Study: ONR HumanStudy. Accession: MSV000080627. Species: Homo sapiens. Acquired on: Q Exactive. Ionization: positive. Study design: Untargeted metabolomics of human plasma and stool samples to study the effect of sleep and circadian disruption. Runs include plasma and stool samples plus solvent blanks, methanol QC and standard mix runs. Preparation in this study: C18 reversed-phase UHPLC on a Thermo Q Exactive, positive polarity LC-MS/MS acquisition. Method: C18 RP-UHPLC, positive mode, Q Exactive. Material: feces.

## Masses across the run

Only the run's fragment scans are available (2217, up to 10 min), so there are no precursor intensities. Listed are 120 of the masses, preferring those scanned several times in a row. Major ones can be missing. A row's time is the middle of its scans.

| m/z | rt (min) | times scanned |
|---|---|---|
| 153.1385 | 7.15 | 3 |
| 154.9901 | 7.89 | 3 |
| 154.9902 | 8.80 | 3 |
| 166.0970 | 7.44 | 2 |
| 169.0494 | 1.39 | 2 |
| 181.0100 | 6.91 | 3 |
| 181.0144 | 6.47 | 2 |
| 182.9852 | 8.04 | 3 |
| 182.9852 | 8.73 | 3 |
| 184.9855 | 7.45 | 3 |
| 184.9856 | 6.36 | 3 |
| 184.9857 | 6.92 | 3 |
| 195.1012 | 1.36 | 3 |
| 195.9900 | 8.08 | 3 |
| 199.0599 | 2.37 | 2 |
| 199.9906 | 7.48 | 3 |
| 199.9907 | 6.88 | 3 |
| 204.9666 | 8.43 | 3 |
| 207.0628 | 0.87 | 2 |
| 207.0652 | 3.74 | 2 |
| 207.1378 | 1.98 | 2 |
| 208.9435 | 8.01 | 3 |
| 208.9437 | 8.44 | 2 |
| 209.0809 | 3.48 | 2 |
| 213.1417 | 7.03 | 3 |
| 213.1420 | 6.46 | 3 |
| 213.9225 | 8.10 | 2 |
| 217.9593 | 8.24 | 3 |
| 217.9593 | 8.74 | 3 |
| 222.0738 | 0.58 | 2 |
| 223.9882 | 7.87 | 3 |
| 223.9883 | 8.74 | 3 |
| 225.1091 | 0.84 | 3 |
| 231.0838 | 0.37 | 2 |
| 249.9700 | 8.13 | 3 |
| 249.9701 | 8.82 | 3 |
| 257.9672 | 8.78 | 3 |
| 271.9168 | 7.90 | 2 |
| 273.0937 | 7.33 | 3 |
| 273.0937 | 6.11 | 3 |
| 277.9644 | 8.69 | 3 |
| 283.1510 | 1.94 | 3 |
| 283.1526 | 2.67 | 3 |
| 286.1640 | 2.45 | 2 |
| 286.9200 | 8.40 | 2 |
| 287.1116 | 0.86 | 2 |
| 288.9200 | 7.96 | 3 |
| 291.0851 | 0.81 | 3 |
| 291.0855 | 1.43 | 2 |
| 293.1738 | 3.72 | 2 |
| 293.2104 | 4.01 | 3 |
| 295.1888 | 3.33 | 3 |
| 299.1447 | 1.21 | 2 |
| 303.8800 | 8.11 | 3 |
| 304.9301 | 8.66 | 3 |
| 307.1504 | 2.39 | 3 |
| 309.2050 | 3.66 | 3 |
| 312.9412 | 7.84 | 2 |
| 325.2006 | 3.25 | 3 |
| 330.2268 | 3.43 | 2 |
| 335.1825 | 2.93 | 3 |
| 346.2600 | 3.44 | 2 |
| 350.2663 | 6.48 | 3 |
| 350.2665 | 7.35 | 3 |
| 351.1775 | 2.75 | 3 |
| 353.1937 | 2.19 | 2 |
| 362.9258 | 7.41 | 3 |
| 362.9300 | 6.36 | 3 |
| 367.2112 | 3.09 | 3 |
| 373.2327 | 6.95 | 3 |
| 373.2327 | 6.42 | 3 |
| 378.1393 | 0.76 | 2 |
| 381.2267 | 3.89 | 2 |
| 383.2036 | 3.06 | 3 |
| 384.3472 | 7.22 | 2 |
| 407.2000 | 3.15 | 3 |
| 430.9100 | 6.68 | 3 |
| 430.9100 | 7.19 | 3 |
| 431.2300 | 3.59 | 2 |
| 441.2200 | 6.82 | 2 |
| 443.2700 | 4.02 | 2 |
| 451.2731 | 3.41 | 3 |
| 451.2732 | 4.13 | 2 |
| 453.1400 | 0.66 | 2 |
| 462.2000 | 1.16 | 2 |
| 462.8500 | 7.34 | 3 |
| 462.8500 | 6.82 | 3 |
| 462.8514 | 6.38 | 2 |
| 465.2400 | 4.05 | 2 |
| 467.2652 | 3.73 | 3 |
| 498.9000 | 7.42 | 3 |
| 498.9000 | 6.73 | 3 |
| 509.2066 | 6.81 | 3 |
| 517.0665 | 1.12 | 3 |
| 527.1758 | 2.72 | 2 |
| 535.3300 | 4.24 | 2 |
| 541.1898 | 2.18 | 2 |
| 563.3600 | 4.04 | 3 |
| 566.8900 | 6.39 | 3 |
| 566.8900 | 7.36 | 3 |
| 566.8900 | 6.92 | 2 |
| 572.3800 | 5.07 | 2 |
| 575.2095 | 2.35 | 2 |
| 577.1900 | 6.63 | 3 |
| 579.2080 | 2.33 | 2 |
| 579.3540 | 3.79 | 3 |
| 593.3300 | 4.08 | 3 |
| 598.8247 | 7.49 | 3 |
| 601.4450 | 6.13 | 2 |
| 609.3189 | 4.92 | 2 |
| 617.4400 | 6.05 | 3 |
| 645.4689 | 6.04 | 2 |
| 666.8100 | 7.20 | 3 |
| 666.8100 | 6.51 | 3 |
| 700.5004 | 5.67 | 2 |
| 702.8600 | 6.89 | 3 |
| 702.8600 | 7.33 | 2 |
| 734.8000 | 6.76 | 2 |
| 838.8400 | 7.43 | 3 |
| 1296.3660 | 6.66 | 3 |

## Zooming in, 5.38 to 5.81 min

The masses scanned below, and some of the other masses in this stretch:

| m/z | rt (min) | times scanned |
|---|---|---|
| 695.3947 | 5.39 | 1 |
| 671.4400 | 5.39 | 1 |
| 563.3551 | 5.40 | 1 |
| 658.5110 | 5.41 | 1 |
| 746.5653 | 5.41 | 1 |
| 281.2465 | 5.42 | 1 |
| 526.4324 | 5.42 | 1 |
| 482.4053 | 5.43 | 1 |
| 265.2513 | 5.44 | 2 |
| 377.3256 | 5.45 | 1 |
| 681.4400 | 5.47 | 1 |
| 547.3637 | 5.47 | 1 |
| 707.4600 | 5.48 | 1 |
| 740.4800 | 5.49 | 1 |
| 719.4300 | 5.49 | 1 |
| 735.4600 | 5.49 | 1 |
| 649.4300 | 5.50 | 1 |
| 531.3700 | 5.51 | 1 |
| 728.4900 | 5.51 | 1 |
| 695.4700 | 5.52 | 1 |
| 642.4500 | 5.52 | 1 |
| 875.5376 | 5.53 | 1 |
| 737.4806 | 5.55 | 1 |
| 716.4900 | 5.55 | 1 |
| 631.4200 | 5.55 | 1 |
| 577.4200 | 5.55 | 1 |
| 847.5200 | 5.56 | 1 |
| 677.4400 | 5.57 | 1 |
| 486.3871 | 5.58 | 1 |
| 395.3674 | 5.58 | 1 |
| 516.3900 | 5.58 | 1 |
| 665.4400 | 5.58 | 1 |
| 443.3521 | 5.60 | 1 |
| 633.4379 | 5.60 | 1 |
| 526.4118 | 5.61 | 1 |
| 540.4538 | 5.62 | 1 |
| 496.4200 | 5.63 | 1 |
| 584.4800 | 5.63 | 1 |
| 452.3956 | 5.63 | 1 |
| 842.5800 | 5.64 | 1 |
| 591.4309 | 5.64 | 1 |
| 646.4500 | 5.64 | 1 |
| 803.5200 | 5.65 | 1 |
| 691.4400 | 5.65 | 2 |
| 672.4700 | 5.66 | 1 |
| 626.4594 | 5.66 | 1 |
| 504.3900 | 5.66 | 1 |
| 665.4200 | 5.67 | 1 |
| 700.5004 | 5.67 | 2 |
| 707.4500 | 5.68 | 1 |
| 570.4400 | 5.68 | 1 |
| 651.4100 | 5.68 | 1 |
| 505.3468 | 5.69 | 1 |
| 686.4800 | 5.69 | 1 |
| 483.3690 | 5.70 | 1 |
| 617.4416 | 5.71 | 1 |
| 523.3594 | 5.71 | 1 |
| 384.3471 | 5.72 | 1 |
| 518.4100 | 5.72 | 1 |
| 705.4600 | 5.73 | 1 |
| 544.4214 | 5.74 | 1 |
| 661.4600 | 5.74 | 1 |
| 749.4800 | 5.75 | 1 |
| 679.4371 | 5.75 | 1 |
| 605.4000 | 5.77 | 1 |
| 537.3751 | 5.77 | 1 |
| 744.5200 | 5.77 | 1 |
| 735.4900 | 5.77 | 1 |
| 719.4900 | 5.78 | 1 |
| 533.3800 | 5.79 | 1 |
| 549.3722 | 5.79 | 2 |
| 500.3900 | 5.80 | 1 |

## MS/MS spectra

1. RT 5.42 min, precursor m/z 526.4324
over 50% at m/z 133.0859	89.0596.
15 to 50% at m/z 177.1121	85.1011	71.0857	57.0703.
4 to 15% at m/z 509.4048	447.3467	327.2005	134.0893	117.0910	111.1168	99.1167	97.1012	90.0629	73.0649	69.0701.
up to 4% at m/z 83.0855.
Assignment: Tentatively CCCCCCCCCCCCCOCCOCCOCCOCCOCCOCCOCCO or a related isomer (C27H56O8, [M+NH4]+). Likely class: Organooxygen compounds.
Assigned peaks:
  57.0703 = C4H9+
  69.0701 = C5H9+
  71.0857 = C5H11+
  73.0649 = C4H9O+
  85.1011 = C6H13+
  97.1012 = C7H13+
  99.1167 = C7H15+
  111.1168 = C8H15+
  117.0910 = C6H13O2+
  327.2005 = C14H31O8+
  509.4048 = C27H57O8+ (NH3 lost)

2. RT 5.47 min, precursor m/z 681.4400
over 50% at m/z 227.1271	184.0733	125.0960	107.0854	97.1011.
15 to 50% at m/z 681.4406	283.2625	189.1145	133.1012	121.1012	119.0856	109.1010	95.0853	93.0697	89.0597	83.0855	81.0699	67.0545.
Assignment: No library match. No formula scored well. Low-mass fragments fit 133.1012 C10H13+, 121.1012 C9H13+, 119.0856 C9H11+, 109.1010 C8H13+, 107.0854 C8H11+, 97.1011 C7H13+, 95.0853 C7H11+, 93.0697 C7H9+, 89.0597 C4H9O2+, 83.0855 C6H11+, 81.0699 C6H9+, 67.0545 C5H7+.

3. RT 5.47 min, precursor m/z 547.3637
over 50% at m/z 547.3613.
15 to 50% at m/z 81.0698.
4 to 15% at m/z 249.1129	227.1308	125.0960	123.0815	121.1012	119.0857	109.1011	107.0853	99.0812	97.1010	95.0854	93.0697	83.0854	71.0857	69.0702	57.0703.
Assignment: Elutes with scan 1, and the two masses fit one molecule, C27H56O8, as [M+NH4]+ there and [M+K]+ here. From this scan alone: Ion C30H52NaO7+, likely [M+Na]+ of C30H52O7; structure open. A better scan would help confirm this.
Assigned peaks:
  57.0703 = C4H9+
  69.0702 = C5H9+
  71.0857 = C5H11+
  81.0698 = C6H9+
  83.0854 = C6H11+
  93.0697 = C7H9+
  95.0854 = C7H11+
  97.1010 = C7H13+
  99.0812 = C6H11O+
  107.0853 = C8H11+
  109.1011 = C8H13+
  119.0857 = C9H11+
  121.1012 = C9H13+
  249.1129 = C14H17O4+
  547.3613 = precursor

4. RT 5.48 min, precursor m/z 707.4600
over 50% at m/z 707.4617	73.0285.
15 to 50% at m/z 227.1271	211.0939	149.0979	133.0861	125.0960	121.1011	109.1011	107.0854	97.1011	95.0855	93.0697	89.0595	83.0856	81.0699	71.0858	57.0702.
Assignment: Ion formula probably C38H69NaO8P+. This spectrum alone may not be enough to confirm it.
Structure candidates for C38H69O8P [M+Na]+, most likely first:
  CCC=CCC=CCC=CCCCCCCCC(=O)OC(COC(=O)CCCCCCCCCCCCCCC)COP(=O)(O)OC 0.19
  not listed 0.81
Assigned peaks:
  57.0702 = C4H9+
  71.0858 = C5H11+
  73.0285 = C3H5O2+
  81.0699 = C6H9+
  83.0856 = C6H11+
  93.0697 = C7H9+
  95.0855 = C7H11+
  97.1011 = C7H13+
  107.0854 = C8H11+
  109.1011 = C8H13+
  121.1011 = C9H13+
  211.0939 = C9H16NaO4+
  707.4617 = precursor

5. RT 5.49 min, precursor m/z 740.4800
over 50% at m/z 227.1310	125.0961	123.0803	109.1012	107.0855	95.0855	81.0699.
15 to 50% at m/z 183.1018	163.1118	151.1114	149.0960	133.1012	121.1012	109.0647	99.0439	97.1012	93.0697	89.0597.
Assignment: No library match. No formula scored well. Low-mass fragments fit 133.1012 C10H13+, 121.1012 C9H13+, 109.1012 C8H13+, 107.0855 C8H11+, 97.1012 C7H13+, 95.0855 C7H11+, 93.0697 C7H9+, 89.0597 C4H9O2+, 81.0699 C6H9+.

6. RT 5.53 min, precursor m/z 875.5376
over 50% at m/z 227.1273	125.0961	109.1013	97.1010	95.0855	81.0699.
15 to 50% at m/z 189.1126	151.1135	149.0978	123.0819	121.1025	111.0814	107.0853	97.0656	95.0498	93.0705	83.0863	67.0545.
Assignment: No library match. No formula scored well. Low-mass fragments fit 121.1025 C9H13+, 111.0814 C7H11O+, 109.1013 C8H13+, 107.0853 C8H11+, 97.1010 C7H13+, 97.0656 C6H9O+, 95.0855 C7H11+, 93.0705 C7H9+, 83.0863 C6H11+, 81.0699 C6H9+, 67.0545 C5H7+.

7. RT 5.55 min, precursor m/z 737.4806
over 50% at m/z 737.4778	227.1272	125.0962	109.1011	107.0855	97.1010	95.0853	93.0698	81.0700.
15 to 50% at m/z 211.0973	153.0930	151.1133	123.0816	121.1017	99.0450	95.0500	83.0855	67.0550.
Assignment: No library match. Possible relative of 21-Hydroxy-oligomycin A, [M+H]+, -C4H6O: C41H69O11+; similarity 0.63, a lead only. No formula scored well. Low-mass fragments fit 121.1017 C9H13+, 109.1011 C8H13+, 107.0855 C8H11+, 99.0450 C5H7O2+, 97.1010 C7H13+, 95.0853 C7H11+, 95.0500 C6H7O+, 93.0698 C7H9+, 83.0855 C6H11+, 81.0700 C6H9+, 67.0550 C5H7+.

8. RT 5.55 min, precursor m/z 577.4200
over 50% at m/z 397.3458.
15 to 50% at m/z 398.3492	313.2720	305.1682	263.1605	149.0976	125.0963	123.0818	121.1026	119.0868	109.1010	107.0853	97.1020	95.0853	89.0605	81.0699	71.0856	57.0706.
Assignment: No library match. No formula scored well. Low-mass fragments fit 109.1010 C8H13+, 107.0853 C8H11+, 97.1020 C7H13+, 95.0853 C7H11+, 89.0605 C4H9O2+, 81.0699 C6H9+, 71.0856 C5H11+, 57.0706 C4H9+.

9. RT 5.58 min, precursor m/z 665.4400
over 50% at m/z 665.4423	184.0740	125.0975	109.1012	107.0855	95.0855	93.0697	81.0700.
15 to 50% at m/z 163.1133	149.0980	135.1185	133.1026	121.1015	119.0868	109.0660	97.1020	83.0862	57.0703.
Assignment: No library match. No formula scored well. Low-mass fragments fit 121.1015 C9H13+, 109.1012 C8H13+, 109.0660 C7H9O+, 107.0855 C8H11+, 97.1020 C7H13+, 95.0855 C7H11+, 93.0697 C7H9+, 83.0862 C6H11+, 81.0700 C6H9+, 57.0703 C4H9+.

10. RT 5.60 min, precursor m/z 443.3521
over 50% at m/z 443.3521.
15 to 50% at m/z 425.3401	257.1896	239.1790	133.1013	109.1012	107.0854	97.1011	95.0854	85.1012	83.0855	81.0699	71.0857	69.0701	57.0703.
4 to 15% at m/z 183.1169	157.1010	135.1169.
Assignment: Ion C29H47O3+, likely [M+H]+ of C29H46O3; structure open.
Assigned peaks:
  57.0703 = C4H9+
  69.0701 = C5H9+
  71.0857 = C5H11+
  81.0699 = C6H9+
  83.0855 = C6H11+
  85.1012 = C6H13+
  95.0854 = C7H11+
  97.1011 = C7H13+
  107.0854 = C8H11+
  109.1012 = C8H13+
  133.1013 = C10H13+
  135.1169 = C10H15+
  157.1010 = C12H13+
  183.1169 = C14H15+
  239.1790 = C18H23+
  257.1896 = C18H25O+
  425.3401 = C29H45O2+ (H2O lost)
  443.3521 = precursor

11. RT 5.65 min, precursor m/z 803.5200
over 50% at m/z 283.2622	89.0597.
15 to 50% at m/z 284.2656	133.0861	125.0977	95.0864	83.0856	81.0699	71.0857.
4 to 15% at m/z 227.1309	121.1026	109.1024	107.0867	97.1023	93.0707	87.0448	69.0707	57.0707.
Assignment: Ion formula probably C44H77NaO9P+. Another ion of the same compound would help confirm this.
Assigned peaks:
  57.0707 = C4H9+
  69.0707 = C5H9+
  71.0857 = C5H11+
  81.0699 = C6H9+
  83.0856 = C6H11+
  87.0448 = C4H7O2+
  93.0707 = C7H9+
  95.0864 = C7H11+
  97.1023 = C7H13+
  107.0867 = C8H11+
  109.1024 = C8H13+
  121.1026 = C9H13+
  283.2622 = C18H35O2+

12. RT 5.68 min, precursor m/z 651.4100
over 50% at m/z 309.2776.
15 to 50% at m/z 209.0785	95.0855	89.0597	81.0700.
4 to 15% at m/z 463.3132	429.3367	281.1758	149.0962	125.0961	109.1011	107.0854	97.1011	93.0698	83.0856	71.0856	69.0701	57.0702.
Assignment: Ion formula probably C36H59O10+. A better scan would help confirm this.
Assigned peaks:
  57.0702 = C4H9+
  69.0701 = C5H9+
  71.0856 = C5H11+
  81.0700 = C6H9+
  83.0856 = C6H11+
  93.0698 = C7H9+
  95.0855 = C7H11+
  97.1011 = C7H13+
  107.0854 = C8H11+
  109.1011 = C8H13+
  149.0962 = C10H13O+
  281.1758 = C16H25O4+
  309.2776 = C20H37O2+
  429.3367 = C28H45O3+

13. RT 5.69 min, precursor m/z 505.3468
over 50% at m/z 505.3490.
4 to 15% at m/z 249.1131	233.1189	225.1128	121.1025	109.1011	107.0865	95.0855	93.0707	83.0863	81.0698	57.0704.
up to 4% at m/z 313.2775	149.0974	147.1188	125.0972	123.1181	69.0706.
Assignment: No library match. Ranked ion formulas (unconfirmed): C25H49N2O8+ 0.13. Low-mass fragments fit 123.1181 C9H15+, 121.1025 C9H13+, 109.1011 C8H13+, 107.0865 C8H11+, 95.0855 C7H11+, 93.0707 C7H9+, 83.0863 C6H11+, 81.0698 C6H9+, 69.0706 C5H9+, 57.0704 C4H9+.

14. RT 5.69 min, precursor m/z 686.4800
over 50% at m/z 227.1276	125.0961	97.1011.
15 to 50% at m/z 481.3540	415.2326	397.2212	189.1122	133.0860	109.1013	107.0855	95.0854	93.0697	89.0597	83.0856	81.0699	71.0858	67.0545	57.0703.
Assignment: Ion formula probably C37H68NO10+.
Assigned peaks:
  57.0703 = C4H9+
  67.0545 = C5H7+
  71.0858 = C5H11+
  81.0699 = C6H9+
  83.0856 = C6H11+
  93.0697 = C7H9+
  95.0854 = C7H11+
  97.1011 = C7H13+
  107.0855 = C8H11+
  109.1013 = C8H13+
  189.1122 = C9H17O4+
  227.1276 = C12H19O4+
  397.2212 = C21H33O7+
  415.2326 = C21H35O8+
  481.3540 = C28H49O6+

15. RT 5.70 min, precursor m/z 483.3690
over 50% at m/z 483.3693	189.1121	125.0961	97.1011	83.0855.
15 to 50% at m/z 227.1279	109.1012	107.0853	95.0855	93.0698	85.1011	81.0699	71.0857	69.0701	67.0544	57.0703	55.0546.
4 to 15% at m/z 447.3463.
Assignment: Ion formula probably C28H51O6+. Possibly formed in the source.
Assigned peaks:
  55.0546 = C4H7+
  57.0703 = C4H9+
  67.0544 = C5H7+
  69.0701 = C5H9+
  71.0857 = C5H11+
  81.0699 = C6H9+
  83.0855 = C6H11+
  85.1011 = C6H13+
  93.0698 = C7H9+
  95.0855 = C7H11+
  97.1011 = C7H13+
  107.0853 = C8H11+
  109.1012 = C8H13+
  189.1121 = C9H17O4+
  227.1279 = C12H19O4+
  447.3463 = C28H47O4+ (2 H2O lost)
  483.3693 = precursor

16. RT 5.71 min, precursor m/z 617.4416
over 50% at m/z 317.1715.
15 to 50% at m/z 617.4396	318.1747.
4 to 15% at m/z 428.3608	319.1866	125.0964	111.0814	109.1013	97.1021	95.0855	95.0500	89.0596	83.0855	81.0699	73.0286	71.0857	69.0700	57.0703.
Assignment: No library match. No formula scored well. Low-mass fragments fit 111.0814 C7H11O+, 109.1013 C8H13+, 97.1021 C7H13+, 95.0855 C7H11+, 95.0500 C6H7O+, 89.0596 C4H9O2+, 83.0855 C6H11+, 81.0699 C6H9+, 73.0286 C3H5O2+, 71.0857 C5H11+, 69.0700 C5H9+, 57.0703 C4H9+.

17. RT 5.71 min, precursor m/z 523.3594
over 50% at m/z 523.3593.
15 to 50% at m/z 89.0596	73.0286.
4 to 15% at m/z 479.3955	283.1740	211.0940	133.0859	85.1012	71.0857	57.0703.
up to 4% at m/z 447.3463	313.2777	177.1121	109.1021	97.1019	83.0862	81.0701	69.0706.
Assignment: Ion formula probably C28H52NaO7+.
Assigned peaks:
  57.0703 = C4H9+
  69.0706 = C5H9+
  71.0857 = C5H11+
  73.0286 = C3H5O2+
  81.0701 = C6H9+
  83.0862 = C6H11+
  85.1012 = C6H13+
  97.1019 = C7H13+
  109.1021 = C8H13+
  211.0940 = C9H16NaO4+
  283.1740 = C12H27O7+
  523.3593 = precursor

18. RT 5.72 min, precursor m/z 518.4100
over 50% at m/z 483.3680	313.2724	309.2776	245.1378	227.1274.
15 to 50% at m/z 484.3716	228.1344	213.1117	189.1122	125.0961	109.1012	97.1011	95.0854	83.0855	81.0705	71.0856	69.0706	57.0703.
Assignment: Ion formula probably C28H56NO7+.
Assigned peaks:
  57.0703 = C4H9+
  69.0706 = C5H9+
  71.0856 = C5H11+
  81.0705 = C6H9+
  83.0855 = C6H11+
  95.0854 = C7H11+
  97.1011 = C7H13+
  109.1012 = C8H13+
  189.1122 = C9H17O4+
  213.1117 = C11H17O4+
  227.1274 = C12H19O4+
  245.1378 = C12H21O5+
  309.2776 = C20H37O2+
  313.2724 = C19H37O3+
  483.3680 = C28H51O6+ (H2O + NH3 lost)

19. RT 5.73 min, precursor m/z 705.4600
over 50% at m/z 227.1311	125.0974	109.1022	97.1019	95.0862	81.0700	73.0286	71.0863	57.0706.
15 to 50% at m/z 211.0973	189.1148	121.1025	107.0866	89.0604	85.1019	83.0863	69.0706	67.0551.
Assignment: Ion formula probably C38H66NaO10+.
Assigned peaks:
  57.0706 = C4H9+
  67.0551 = C5H7+
  69.0706 = C5H9+
  71.0863 = C5H11+
  73.0286 = C3H5O2+
  81.0700 = C6H9+
  83.0863 = C6H11+
  85.1019 = C6H13+
  95.0862 = C7H11+
  97.1019 = C7H13+
  107.0866 = C8H11+
  109.1022 = C8H13+
  121.1025 = C9H13+
  211.0973 = C11H15O4+

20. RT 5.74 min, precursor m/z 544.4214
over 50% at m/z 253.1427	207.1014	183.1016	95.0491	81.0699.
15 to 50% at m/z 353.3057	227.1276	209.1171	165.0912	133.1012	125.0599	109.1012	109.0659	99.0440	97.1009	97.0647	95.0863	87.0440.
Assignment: Ion C30H58NO7+, likely [M+NH4]+ of C30H54O7; structure open.
Assigned peaks:
  81.0699 = C6H9+
  87.0440 = C4H7O2+
  95.0491 = C6H7O+
  95.0863 = C7H11+
  97.0647 = C6H9O+
  97.1009 = C7H13+
  99.0440 = C5H7O2+
  109.0659 = C7H9O+
  109.1012 = C8H13+
  125.0599 = C7H9O2+
  133.1012 = C10H13+
  165.0912 = C10H13O2+
  183.1016 = C10H15O3+
  207.1014 = C12H15O3+
  209.1171 = C12H17O3+
  227.1276 = C12H19O4+
  253.1427 = C14H21O4+
  353.3057 = C22H41O3+

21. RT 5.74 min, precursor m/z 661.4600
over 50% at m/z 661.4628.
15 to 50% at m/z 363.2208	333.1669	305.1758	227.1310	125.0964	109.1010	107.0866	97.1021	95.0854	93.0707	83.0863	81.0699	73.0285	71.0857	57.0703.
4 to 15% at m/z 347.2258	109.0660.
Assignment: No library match. No formula scored well. Low-mass fragments fit 109.1010 C8H13+, 109.0660 C7H9O+, 107.0866 C8H11+, 97.1021 C7H13+, 95.0854 C7H11+, 93.0707 C7H9+, 83.0863 C6H11+, 81.0699 C6H9+, 73.0285 C3H5O2+, 71.0857 C5H11+, 57.0703 C4H9+.

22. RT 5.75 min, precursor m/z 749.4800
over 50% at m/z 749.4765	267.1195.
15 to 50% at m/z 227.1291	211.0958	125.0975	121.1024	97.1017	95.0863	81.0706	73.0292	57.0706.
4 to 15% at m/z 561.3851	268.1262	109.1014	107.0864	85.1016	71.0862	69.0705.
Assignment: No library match. No formula scored well. Low-mass fragments fit 121.1024 C9H13+, 109.1014 C8H13+, 107.0864 C8H11+, 97.1017 C7H13+, 95.0863 C7H11+, 85.1016 C6H13+, 81.0706 C6H9+, 73.0292 C3H5O2+, 71.0862 C5H11+, 69.0705 C5H9+, 57.0706 C4H9+.

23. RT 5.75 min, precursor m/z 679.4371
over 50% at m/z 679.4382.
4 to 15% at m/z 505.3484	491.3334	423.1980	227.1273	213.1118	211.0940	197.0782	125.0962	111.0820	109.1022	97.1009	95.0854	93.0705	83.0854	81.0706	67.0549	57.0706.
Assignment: Ion formula probably C36H64NaO10+.
Assigned peaks:
  57.0706 = C4H9+
  67.0549 = C5H7+
  81.0706 = C6H9+
  83.0854 = C6H11+
  93.0705 = C7H9+
  95.0854 = C7H11+
  97.1009 = C7H13+
  109.1022 = C8H13+
  197.0782 = C8H14NaO4+
  211.0940 = C9H16NaO4+
  213.1118 = C11H17O4+
  227.1273 = C12H19O4+
  423.1980 = C20H32NaO8+
  679.4382 = precursor

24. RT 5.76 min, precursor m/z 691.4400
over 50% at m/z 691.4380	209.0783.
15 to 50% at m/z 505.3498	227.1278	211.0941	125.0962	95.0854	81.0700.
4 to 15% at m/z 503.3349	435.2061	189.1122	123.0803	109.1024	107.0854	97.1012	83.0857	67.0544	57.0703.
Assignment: Ion formula probably C37H64NaO10+.
Assigned peaks:
  57.0703 = C4H9+
  67.0544 = C5H7+
  81.0700 = C6H9+
  83.0857 = C6H11+
  95.0854 = C7H11+
  97.1012 = C7H13+
  107.0854 = C8H11+
  109.1024 = C8H13+
  189.1122 = C9H17O4+
  209.0783 = C9H14NaO4+
  211.0941 = C9H16NaO4+
  227.1278 = C12H19O4+
  691.4380 = precursor

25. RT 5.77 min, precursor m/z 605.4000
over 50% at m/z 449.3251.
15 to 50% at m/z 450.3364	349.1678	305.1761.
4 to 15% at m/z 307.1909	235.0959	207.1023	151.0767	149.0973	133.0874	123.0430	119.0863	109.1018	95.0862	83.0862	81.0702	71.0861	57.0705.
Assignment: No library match. No formula scored well. Low-mass fragments fit 119.0863 C9H11+, 109.1018 C8H13+, 95.0862 C7H11+, 83.0862 C6H11+, 81.0702 C6H9+, 71.0861 C5H11+, 57.0705 C4H9+.

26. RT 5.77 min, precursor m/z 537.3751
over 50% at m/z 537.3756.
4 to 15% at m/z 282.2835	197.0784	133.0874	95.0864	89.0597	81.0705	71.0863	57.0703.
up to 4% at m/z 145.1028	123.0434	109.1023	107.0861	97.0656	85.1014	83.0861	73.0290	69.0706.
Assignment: Ion formula probably C29H54NaO7+.
Assigned peaks:
  57.0703 = C4H9+
  69.0706 = C5H9+
  71.0863 = C5H11+
  73.0290 = C3H5O2+
  81.0705 = C6H9+
  83.0861 = C6H11+
  85.1014 = C6H13+
  95.0864 = C7H11+
  97.0656 = C6H9O+
  107.0861 = C8H11+
  109.1023 = C8H13+
  123.0434 = C7H7O2+
  197.0784 = C8H14NaO4+
  537.3756 = precursor

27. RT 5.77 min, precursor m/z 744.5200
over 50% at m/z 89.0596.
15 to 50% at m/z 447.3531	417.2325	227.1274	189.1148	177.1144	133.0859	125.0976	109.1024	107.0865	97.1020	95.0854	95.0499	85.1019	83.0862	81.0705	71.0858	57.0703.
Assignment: Ion formula probably C40H74NO11+.
Assigned peaks:
  57.0703 = C4H9+
  71.0858 = C5H11+
  81.0705 = C6H9+
  83.0862 = C6H11+
  85.1019 = C6H13+
  95.0499 = C6H7O+
  95.0854 = C7H11+
  97.1020 = C7H13+
  107.0865 = C8H11+
  109.1024 = C8H13+
  227.1274 = C12H19O4+
  417.2325 = C17H37O11+

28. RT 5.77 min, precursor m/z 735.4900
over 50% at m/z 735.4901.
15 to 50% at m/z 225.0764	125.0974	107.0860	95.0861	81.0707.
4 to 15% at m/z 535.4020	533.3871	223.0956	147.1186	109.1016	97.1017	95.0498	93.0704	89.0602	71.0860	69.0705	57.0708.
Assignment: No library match. No formula scored well. Low-mass fragments fit 109.1016 C8H13+, 107.0860 C8H11+, 97.1017 C7H13+, 95.0861 C7H11+, 93.0704 C7H9+, 89.0602 C4H9O2+, 81.0707 C6H9+, 71.0860 C5H11+, 69.0705 C5H9+, 57.0708 C4H9+.

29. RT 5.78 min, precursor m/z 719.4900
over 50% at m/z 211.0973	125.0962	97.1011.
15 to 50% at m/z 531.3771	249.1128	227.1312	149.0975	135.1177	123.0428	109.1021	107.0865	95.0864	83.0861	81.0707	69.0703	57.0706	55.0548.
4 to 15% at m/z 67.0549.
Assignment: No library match. No formula scored well. Low-mass fragments fit 135.1177 C10H15+, 109.1021 C8H13+, 107.0865 C8H11+, 97.1011 C7H13+, 95.0864 C7H11+, 83.0861 C6H11+, 81.0707 C6H9+, 69.0703 C5H9+, 67.0549 C5H7+, 57.0706 C4H9+, 55.0548 C4H7+.

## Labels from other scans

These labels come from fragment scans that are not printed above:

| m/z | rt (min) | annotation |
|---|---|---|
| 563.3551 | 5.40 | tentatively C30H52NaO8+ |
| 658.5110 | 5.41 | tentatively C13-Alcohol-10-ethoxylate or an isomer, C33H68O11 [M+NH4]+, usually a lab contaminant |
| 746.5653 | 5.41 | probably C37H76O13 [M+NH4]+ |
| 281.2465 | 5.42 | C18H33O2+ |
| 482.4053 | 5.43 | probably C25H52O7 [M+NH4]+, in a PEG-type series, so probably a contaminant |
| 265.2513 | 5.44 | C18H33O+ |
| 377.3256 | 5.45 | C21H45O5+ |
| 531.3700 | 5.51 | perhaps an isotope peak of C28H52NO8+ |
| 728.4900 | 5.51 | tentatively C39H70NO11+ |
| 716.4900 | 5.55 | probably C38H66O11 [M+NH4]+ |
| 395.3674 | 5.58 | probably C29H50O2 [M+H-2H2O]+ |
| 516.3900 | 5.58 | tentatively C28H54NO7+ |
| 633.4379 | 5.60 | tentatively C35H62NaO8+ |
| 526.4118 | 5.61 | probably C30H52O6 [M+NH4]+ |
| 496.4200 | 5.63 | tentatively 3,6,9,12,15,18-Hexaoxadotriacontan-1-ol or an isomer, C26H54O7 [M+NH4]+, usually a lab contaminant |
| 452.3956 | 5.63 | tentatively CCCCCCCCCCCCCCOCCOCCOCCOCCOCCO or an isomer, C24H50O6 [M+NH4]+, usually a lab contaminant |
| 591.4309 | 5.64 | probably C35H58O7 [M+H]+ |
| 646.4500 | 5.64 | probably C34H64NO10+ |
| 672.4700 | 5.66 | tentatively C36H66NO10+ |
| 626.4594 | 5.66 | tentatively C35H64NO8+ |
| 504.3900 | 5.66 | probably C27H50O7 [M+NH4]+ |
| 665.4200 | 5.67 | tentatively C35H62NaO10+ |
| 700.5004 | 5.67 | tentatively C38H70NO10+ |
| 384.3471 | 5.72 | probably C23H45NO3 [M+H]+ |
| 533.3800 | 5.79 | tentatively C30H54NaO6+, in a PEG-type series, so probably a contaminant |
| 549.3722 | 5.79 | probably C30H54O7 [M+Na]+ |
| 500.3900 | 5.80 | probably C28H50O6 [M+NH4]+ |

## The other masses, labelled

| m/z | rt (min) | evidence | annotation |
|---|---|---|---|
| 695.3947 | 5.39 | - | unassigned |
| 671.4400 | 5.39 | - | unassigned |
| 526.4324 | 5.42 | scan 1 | tentatively CCCCCCCCCCCCCOCCOCCOCCOCCOCCOCCOCCO or an isomer, C27H56O8 [M+NH4]+, usually a lab contaminant |
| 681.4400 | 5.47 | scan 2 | unassigned |
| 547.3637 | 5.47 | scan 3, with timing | probably C30H52O7 [M+Na]+, though it may just be [M+K]+ of the molecule that gives 526.4324 (tentatively CCCCCCCCCCCCCOCCOCCOCCOCCOCCOCCOCCO or an isomer), usually a lab contaminant |
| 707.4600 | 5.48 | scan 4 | tentatively C38H69NaO8P+ |
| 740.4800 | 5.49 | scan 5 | unassigned |
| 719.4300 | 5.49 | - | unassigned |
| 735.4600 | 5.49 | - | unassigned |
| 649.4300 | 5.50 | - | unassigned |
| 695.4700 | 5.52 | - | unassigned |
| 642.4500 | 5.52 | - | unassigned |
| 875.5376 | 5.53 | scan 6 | unassigned |
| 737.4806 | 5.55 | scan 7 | unassigned |
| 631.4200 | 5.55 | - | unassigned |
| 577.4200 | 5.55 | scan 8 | unassigned |
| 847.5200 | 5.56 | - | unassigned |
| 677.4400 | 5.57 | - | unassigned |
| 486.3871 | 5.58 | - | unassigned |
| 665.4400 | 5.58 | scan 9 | unassigned |
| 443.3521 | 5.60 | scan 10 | probably C29H46O3 [M+H]+ |
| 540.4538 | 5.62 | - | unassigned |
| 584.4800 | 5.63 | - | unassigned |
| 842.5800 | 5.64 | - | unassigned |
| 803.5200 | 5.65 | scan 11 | tentatively C44H77NaO9P+ |
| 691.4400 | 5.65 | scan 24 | tentatively C37H64NaO10+ |
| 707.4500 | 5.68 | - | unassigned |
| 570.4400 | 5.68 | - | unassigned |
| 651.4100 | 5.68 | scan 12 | tentatively C36H59O10+ |
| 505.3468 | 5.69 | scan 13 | unassigned |
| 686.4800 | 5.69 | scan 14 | tentatively C37H68NO10+ |
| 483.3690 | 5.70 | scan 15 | tentatively C28H51O6+ |
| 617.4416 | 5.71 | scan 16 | unassigned |
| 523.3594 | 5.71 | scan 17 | tentatively C28H52NaO7+ |
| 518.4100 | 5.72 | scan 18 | tentatively C28H56NO7+ |
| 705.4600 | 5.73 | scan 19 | tentatively C38H66NaO10+ |
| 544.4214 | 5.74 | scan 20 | probably C30H54O7 [M+NH4]+ |
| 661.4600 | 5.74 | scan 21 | unassigned |
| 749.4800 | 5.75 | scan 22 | unassigned |
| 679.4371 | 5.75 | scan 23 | tentatively C36H64NaO10+ |
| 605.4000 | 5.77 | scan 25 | unassigned |
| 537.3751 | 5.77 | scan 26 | tentatively C29H54NaO7+ |
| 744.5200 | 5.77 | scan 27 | tentatively C40H74NO11+ |
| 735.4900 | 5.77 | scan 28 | unassigned |
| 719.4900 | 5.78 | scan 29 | unassigned |